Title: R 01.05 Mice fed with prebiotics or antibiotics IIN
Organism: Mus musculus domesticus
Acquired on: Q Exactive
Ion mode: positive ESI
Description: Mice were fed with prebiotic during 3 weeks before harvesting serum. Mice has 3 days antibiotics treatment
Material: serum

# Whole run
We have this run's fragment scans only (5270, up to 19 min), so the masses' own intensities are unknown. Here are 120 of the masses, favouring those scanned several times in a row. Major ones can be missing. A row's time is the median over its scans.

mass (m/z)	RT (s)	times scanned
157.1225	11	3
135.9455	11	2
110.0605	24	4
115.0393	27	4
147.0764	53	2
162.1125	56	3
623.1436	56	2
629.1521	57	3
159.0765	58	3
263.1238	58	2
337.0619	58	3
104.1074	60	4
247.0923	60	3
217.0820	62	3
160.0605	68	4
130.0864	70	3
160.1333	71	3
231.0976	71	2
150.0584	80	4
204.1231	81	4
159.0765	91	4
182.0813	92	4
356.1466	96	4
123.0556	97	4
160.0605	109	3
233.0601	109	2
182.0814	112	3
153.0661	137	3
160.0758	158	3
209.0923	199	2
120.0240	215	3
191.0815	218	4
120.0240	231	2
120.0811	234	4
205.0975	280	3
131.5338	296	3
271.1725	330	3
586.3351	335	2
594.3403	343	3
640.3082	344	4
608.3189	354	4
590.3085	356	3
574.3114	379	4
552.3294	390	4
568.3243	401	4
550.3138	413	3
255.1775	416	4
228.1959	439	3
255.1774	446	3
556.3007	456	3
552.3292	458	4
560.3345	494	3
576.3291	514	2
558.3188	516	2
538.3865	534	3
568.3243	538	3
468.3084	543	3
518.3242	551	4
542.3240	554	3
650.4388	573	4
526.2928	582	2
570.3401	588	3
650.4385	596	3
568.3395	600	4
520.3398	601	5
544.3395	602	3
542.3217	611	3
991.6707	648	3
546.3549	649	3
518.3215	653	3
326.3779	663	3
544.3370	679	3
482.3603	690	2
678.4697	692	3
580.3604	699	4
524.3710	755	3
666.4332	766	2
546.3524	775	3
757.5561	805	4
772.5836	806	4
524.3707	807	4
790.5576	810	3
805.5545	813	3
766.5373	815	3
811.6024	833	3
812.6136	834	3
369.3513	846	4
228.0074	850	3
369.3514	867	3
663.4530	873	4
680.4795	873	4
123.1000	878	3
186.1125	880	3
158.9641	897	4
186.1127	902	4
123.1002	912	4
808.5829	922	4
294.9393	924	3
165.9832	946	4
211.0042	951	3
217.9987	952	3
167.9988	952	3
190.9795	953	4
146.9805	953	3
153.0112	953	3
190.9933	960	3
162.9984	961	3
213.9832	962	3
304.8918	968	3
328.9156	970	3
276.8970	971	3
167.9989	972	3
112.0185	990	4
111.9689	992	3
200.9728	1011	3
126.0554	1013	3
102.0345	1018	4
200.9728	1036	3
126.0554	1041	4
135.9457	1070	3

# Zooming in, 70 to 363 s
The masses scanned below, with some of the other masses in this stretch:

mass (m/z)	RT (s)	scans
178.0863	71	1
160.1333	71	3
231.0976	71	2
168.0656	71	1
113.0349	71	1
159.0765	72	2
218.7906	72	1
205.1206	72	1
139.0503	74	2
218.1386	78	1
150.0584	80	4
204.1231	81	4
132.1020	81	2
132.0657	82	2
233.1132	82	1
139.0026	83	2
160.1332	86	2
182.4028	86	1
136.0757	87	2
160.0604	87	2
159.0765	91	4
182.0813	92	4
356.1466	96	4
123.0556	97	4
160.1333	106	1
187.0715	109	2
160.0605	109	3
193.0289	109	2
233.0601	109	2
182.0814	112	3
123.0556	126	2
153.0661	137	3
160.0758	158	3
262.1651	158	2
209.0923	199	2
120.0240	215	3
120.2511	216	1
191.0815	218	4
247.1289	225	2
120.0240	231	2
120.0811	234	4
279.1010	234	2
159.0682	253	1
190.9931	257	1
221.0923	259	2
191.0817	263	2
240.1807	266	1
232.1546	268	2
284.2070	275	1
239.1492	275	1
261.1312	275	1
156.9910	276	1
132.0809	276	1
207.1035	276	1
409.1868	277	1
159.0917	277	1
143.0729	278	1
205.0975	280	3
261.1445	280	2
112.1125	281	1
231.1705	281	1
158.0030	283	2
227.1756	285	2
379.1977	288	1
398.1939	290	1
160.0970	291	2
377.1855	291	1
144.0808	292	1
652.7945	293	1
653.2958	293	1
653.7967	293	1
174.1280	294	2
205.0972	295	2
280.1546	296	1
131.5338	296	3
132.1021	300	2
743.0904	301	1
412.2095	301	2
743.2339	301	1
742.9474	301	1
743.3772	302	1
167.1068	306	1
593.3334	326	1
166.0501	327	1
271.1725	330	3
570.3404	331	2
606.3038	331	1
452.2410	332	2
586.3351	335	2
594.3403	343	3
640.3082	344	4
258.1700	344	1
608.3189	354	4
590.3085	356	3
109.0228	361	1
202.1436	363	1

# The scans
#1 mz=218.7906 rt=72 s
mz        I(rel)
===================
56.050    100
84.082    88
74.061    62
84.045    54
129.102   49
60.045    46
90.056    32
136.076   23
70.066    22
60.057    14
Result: No formula scored well. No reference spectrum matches.

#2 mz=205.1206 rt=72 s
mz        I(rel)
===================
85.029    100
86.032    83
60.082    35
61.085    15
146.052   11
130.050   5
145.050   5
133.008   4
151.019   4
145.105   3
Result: By mass alone: 85.029 C4H5O2+, 60.082 C3H10N+. No formula scored well. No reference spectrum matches.

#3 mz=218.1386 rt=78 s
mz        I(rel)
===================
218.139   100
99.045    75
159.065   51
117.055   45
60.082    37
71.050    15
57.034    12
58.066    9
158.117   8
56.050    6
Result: Likely formula C10H20NO4 ([M]+, ion C10H20NO4+). Confidence 0.80.
Peak formulas, by exact mass: 56.050 = C3H6N+; 57.034 = C3H5O+; 58.066 = C3H8N+; 60.082 = C3H10N+; 71.050 = C4H7O+; 99.045 = C5H7O2+; 117.055 = C5H9O3+; 159.065 = C7H11O4+; 218.139 = precursor

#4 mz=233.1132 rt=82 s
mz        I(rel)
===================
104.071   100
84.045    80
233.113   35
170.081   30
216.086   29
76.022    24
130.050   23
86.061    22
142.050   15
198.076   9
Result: Tentatively CC(CNC(=O)CCC(N)C(=O)O)C(=O)O (C9H16N2O5, [M+H]+). Confidence 0.55.
Ranked candidates for C9H16N2O5 [M+H]+: CC(CNC(=O)CCC(N)C(=O)O)C(=O)O: 0.55; gamma-Glutamyl-GABA, NC(CCC(=O)NCCCC(=O)O)C(=O)O: 0.14; not listed: 0.31
Peak formulas, by exact mass: 84.045 = C4H6NO+; 86.061 = C4H8NO+; 104.071 = C4H10NO2+; 130.050 = C5H8NO3+; 142.050 = C6H8NO3+; 170.081 = C8H12NO3+; 233.113 = precursor

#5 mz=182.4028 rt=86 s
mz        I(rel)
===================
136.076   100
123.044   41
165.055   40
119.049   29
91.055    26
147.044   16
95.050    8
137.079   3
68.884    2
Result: No formula scored well. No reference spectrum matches.

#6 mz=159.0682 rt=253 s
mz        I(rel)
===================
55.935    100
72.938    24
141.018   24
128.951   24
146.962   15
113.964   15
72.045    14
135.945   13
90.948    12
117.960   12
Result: No formula scored well. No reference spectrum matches.

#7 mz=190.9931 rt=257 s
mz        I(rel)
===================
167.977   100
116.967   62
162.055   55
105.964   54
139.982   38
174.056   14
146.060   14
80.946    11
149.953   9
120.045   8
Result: Reads as inorganic or metal-containing ion. Confidence 0.80.

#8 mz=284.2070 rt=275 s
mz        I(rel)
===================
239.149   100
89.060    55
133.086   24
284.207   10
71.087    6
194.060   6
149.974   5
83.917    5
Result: The ion is C12H30NO6+. A better scan would help confirm this.

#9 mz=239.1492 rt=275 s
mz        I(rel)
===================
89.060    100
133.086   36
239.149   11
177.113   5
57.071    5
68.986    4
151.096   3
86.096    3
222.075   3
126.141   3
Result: [M+H]+ of C10H22O6, probably pentaethylene glycol, OCCOCCOCCOCCOCCO. Confidence 0.89.
Ranked candidates for C10H22O6 [M+H]+: pentaethylene glycol, OCCOCCOCCOCCOCCO: 0.89; not listed: 0.11
Peak formulas, by exact mass: 57.071 = C4H9+; 89.060 = C4H9O2+ (piece *CCOCCO); 133.086 = C6H13O3+ (piece *CCOCCOCCO); 177.113 = C8H17O4+ (piece *CCOCCOCCOCCO); 239.149 = precursor

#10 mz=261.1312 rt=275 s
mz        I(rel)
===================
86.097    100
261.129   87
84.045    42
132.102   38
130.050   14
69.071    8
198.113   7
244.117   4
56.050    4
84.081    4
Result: Appears at about the same time as scan 9, and the two masses fit one molecule, C10H22O6, as [M+H]+ there and [M+Na]+ here. Without that clue: By mass alone: 86.097 C5H12N+, 84.045 C4H6NO+, 69.071 C5H9+. No formula scored well. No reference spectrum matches.

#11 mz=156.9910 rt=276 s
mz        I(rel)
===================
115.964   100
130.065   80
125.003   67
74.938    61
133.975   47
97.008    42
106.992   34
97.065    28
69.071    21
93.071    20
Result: Reads as inorganic or metal-containing ion. A better scan would help confirm this. Confidence 0.78.

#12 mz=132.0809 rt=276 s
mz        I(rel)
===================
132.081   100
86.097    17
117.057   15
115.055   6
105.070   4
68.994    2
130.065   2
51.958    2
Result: The ion is C9H10N+. Confidence 1.00.
Peak formulas, by exact mass: 105.070 = C8H9+; 115.055 = C9H7+; 117.057 = C8H7N+•; 132.081 = precursor

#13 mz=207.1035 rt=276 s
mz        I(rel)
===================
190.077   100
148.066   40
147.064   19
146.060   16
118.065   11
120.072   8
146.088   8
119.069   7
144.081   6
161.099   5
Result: By mass alone: 144.081 C10H10N+. No formula scored well. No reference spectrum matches.

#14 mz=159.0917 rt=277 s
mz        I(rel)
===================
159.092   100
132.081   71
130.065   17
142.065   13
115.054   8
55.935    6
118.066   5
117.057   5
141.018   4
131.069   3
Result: Likely formula C10H10N2 ([M+H]+, ion C10H11N2+). Confidence 0.81.
Ranked candidates for C10H10N2 [M+H]+: 1,2,3,4-tetrahydropyrrolo[2,3-b]indole, c1ccc2c3c([nH]c2c1)NCC3: 0.15; not listed: 0.85
Peak formulas, by exact mass: 115.054 = C9H7+; 118.066 = C8H8N+; 130.065 = C9H8N+; 132.081 = C9H10N+; 142.065 = C10H8N+; 159.092 = precursor

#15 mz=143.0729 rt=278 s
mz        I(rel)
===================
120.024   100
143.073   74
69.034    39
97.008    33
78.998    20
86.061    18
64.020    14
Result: By mass alone: 69.034 C4H5O+. No formula scored well. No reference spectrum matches.

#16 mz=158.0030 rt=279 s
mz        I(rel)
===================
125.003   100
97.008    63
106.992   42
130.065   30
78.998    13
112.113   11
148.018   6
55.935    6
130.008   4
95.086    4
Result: No formula scored well. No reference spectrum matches.

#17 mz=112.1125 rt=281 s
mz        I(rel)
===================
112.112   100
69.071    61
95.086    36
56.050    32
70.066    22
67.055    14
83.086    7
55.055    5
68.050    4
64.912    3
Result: Likely formula C7H13N ([M+H]+, ion C7H14N+). Confidence 0.82.
Peak formulas, by exact mass: 55.055 = C4H7+; 56.050 = C3H6N+; 67.055 = C5H7+; 68.050 = C4H6N+; 69.071 = C5H9+; 70.066 = C4H8N+; 83.086 = C6H11+; 95.086 = C7H11+; 112.112 = precursor

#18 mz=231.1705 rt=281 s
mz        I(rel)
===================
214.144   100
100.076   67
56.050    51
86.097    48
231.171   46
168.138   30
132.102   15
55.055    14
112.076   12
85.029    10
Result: [M+H]+ of C11H22N2O3; a weak lead is 2-(5-aminopentanoylamino)-4-methylpentanoic acid, CC(C)CC(NC(=O)CCCCN)C(=O)O or something close to it. Confidence 0.56.
Peak formulas, by exact mass: 55.055 = C4H7+; 56.050 = C3H6N+; 85.029 = C4H5O2+; 86.097 = C5H12N+; 100.076 = C5H10NO+; 112.076 = C6H10NO+; 132.102 = C6H14NO2+; 168.138 = C10H18NO+; 214.144 = C11H20NO3+; 231.171 = precursor

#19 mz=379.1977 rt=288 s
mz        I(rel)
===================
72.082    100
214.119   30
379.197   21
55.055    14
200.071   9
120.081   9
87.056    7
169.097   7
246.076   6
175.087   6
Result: Likely Val-Asn-Phe, CC(C)C(N)C(=O)NC(CC(N)=O)C(=O)NC(Cc1ccccc1)C(=O)O or a close isomer (C18H26N4O5, [M+H]+). Confidence 0.78.
Peak formulas, by exact mass: 55.055 = C4H7+; 72.082 = C4H10N+; 87.056 = C3H7N2O+; 120.081 = C8H10N+; 169.097 = C8H13N2O2+; 175.087 = C10H11N2O+; 200.071 = C12H10NO2+; 214.119 = C9H16N3O3+; 379.197 = precursor

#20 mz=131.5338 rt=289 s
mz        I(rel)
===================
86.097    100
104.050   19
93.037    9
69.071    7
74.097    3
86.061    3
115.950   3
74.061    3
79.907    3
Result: No formula scored well. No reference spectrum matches.

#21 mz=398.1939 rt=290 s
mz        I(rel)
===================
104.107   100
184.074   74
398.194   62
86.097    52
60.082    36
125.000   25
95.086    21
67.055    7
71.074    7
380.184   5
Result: Tentatively the lipid LPC 8:1;O (C16H32NO8P, [M+H]+). Confidence 0.56.
Peak formulas, by exact mass: 60.082 = C3H10N+; 67.055 = C5H7+; 86.097 = C5H12N+; 95.086 = C7H11+; 104.107 = C5H14NO+; 125.000 = C2H6O4P+; 184.074 = C5H15NO4P+; 380.184 = C16H31NO7P+; 398.194 = precursor

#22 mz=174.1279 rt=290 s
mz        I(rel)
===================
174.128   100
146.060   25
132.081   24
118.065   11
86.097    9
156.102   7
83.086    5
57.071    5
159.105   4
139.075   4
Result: The ion is C12H16N+. Confidence 1.00.
Ranked candidates for C12H15N [M+H]+: 2,2,4-Trimethyl-1,2-dihydroquinoline, CC1=CC(C)(C)Nc2ccccc21: 0.18; not listed: 0.82
Peak formulas, by exact mass: 57.071 = C4H9+; 83.086 = C6H11+; 86.097 = C5H12N+; 118.065 = C8H8N+; 132.081 = C9H10N+; 159.105 = C11H13N+•; 174.128 = precursor

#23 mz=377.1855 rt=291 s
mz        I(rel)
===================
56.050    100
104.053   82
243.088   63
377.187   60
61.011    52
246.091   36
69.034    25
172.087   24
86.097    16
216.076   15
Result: [M+H]+ of C15H28N4O5S; a weak lead is Met-Asn-Ile, CCC(C)C(NC(=O)C(CC(N)=O)NC(=O)C(N)CCSC)C(=O)O or something close to it. Confidence 0.51.
Ranked candidates for C15H28N4O5S [M+H]+: Met-Asn-Ile, CCC(C)C(NC(=O)C(CC(N)=O)NC(=O)C(N)CCSC)C(=O)O: 0.35; not listed: 0.65
Peak formulas, by exact mass: 56.050 = C3H6N+; 61.011 = C2H5S+; 69.034 = C4H5O+; 86.097 = C5H12N+; 104.053 = C4H10NS+; 172.087 = C10H10N3+; 377.187 = precursor

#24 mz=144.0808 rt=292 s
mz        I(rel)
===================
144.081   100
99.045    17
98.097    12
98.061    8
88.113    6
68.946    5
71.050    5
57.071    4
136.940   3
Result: Best ion formula, uncertain: C10H10N+. A better scan would help confirm this.

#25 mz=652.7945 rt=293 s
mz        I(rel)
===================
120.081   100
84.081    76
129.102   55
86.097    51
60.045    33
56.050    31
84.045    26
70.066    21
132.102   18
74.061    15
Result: By mass alone: 120.081 C8H10N+, 86.097 C5H12N+, 84.081 C5H10N+, 84.045 C4H6NO+, 74.061 C3H8NO+, 70.066 C4H8N+, 60.045 C2H6NO+, 56.050 C3H6N+. No formula scored well. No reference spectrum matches.

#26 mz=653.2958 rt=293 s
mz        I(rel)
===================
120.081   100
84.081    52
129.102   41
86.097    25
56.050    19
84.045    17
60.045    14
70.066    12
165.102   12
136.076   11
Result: By mass alone: 120.081 C8H10N+, 86.097 C5H12N+, 84.081 C5H10N+, 84.045 C4H6NO+, 70.066 C4H8N+, 60.045 C2H6NO+, 56.050 C3H6N+. No formula scored well. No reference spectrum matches.

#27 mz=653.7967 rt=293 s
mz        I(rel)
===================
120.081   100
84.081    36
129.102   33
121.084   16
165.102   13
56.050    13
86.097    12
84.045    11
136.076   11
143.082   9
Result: By mass alone: 143.082 C6H11N2O2+, 120.081 C8H10N+, 86.097 C5H12N+, 84.081 C5H10N+, 84.045 C4H6NO+, 56.050 C3H6N+. No formula scored well. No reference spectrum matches.

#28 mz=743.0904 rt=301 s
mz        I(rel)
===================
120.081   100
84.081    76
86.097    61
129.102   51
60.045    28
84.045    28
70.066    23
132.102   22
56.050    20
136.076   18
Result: By mass alone: 120.081 C8H10N+, 86.097 C5H12N+, 84.081 C5H10N+, 84.045 C4H6NO+, 70.066 C4H8N+, 60.045 C2H6NO+, 56.050 C3H6N+. No formula scored well. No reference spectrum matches.

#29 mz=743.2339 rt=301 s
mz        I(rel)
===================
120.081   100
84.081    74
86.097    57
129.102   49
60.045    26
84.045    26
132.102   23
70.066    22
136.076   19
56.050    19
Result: By mass alone: 120.081 C8H10N+, 86.097 C5H12N+, 84.081 C5H10N+, 84.045 C4H6NO+, 70.066 C4H8N+, 60.045 C2H6NO+, 56.050 C3H6N+. No formula scored well. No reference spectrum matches.

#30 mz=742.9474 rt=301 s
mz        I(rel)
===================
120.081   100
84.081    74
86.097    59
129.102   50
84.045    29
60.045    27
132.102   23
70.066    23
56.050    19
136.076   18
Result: By mass alone: 120.081 C8H10N+, 86.097 C5H12N+, 84.081 C5H10N+, 84.045 C4H6NO+, 70.066 C4H8N+, 60.045 C2H6NO+, 56.050 C3H6N+. No formula scored well. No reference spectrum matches.

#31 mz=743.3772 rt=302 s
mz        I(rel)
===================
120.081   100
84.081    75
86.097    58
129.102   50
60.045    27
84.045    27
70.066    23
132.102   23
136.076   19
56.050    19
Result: By mass alone: 120.081 C8H10N+, 86.097 C5H12N+, 84.081 C5H10N+, 84.045 C4H6NO+, 70.066 C4H8N+, 60.045 C2H6NO+, 56.050 C3H6N+. No formula scored well. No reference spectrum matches.

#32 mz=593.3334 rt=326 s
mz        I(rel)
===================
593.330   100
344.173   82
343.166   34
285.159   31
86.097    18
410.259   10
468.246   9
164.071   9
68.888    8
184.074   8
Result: By mass alone: 86.097 C5H12N+. No formula scored well. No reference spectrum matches.

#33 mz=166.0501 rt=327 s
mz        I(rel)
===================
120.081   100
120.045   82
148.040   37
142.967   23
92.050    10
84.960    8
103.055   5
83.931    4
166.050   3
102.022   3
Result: Likely formula C8H7NO3 ([M+H]+, ion C8H8NO3+). Confidence 0.95.
Ranked candidates for C8H7NO3 [M+H]+: Formylanthranilic acid, O=CNc1ccccc1C(=O)O: 0.48; Isatinic acid, Nc1ccccc1C(=O)C(=O)O: 0.11; 2-Hydroxy-4H-benzo[1,4]oxazin-3-one, O=C1Nc2ccccc2OC1O: 0.09; not listed: 0.32
Peak formulas, by exact mass: 92.050 = C6H6N+; 120.045 = C7H6NO+; 148.040 = C8H6NO2+; 166.050 = precursor

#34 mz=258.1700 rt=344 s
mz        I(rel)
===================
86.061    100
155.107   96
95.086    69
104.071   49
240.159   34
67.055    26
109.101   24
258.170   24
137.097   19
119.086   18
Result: Likely formula C13H23NO4 ([M+H]+, ion C13H24NO4+). Confidence 0.87.
Peak formulas, by exact mass: 67.055 = C5H7+; 86.061 = C4H8NO+; 95.086 = C7H11+; 104.071 = C4H10NO2+; 109.101 = C8H13+; 119.086 = C9H11+; 137.097 = C9H13O+; 155.107 = C9H15O2+; 258.170 = precursor

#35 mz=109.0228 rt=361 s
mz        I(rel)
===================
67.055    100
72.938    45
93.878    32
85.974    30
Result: Reads as inorganic or metal-containing ion. Confidence 0.65.

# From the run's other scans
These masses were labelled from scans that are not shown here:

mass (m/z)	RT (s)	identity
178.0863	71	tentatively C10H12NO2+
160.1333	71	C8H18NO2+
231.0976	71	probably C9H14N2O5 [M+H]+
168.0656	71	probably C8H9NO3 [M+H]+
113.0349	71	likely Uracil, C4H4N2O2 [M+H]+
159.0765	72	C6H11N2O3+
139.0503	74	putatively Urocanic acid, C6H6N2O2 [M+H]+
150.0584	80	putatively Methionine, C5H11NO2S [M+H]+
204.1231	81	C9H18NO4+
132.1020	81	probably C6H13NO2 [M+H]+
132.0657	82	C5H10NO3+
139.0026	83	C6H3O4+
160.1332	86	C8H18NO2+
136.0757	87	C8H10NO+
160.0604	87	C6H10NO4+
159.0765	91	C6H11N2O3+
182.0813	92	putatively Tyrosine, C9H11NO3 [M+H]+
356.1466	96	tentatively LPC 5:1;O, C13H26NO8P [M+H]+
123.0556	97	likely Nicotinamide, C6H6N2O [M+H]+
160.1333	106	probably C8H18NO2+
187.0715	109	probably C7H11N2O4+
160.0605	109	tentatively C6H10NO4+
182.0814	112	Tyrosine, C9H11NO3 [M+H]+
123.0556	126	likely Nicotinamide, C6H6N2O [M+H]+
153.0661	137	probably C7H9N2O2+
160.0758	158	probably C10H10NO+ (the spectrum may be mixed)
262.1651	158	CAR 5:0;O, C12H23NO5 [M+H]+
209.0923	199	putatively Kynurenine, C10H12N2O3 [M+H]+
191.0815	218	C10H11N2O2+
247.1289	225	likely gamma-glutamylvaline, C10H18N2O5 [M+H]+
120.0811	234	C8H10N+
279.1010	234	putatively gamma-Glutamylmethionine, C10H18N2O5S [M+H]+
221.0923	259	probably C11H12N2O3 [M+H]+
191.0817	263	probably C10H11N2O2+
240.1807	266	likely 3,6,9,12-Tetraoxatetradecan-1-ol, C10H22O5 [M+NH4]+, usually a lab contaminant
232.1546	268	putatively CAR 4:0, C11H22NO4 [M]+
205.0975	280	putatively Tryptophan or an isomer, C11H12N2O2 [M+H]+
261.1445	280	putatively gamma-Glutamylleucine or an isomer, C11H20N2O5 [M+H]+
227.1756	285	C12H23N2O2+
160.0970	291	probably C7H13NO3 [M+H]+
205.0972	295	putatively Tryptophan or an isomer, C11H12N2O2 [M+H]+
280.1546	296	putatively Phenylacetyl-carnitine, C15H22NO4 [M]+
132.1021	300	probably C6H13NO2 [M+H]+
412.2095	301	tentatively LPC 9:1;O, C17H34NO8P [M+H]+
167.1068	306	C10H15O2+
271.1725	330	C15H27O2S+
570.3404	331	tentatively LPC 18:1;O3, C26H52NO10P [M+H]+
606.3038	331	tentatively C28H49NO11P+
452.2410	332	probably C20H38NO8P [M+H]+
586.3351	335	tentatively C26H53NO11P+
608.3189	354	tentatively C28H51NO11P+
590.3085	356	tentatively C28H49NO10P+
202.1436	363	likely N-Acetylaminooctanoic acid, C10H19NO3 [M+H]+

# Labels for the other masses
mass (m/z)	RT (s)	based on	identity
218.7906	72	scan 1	no label
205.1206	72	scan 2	no label
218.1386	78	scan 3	probably C10H20NO4 [M]+
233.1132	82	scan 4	tentatively CC(CNC(=O)CCC(N)C(=O)O)C(=O)O, C9H16N2O5 [M+H]+
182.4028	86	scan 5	no label
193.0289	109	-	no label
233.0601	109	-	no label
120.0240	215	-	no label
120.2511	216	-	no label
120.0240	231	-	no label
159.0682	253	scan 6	no label
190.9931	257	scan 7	probably an inorganic or metal-containing ion
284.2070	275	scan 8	probably C12H30NO6+
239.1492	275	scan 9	likely pentaethylene glycol, C10H22O6 [M+H]+, usually a lab contaminant
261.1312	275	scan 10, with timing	probably [M+Na]+ of the molecule that gives 239.1492 (likely pentaethylene glycol), usually a lab contaminant
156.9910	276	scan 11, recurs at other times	probably an inorganic or metal-containing ion (perhaps background, or a peak's tail)
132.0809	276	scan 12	C9H10N+
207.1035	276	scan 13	no label
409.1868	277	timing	probably [2M+H]+ of the molecule that gives 205.0975 (putatively Tryptophan or an isomer)
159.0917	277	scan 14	probably C10H10N2 [M+H]+
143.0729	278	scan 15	no label
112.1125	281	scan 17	probably C7H13N [M+H]+
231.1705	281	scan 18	tentatively 2-(5-aminopentanoylamino)-4-methylpentanoic acid or an isomer, C11H22N2O3 [M+H]+
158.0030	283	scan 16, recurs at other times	no label (perhaps background, or a peak's tail)
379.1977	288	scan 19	likely Val-Asn-Phe or an isomer, C18H26N4O5 [M+H]+
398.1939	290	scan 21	tentatively LPC 8:1;O, C16H32NO8P [M+H]+
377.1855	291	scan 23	tentatively Met-Asn-Ile or an isomer, C15H28N4O5S [M+H]+
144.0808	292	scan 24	tentatively C10H10N+
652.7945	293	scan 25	no label
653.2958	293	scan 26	no label
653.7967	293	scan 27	no label
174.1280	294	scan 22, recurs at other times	C12H16N+ (perhaps background, or a peak's tail)
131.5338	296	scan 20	no label
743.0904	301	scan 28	no label
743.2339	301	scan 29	no label
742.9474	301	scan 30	no label
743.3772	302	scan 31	no label
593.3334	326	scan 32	no label
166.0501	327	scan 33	probably C8H7NO3 [M+H]+
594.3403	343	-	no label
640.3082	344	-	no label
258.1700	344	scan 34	probably C13H23NO4 [M+H]+
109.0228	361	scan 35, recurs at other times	probably an inorganic or metal-containing ion (perhaps background, or a peak's tail)

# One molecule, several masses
- At 275 s, 2 masses probably come from one molecule, likely pentaethylene glycol (C10H22O6), usually a lab contaminant: 239.1492 [M+H]+ and 261.1312 [M+Na]+.
- At 280 s, 2 masses probably come from one molecule, putatively Tryptophan or an isomer (C11H12N2O2): 205.0975 [M+H]+ and 409.1868 [2M+H]+.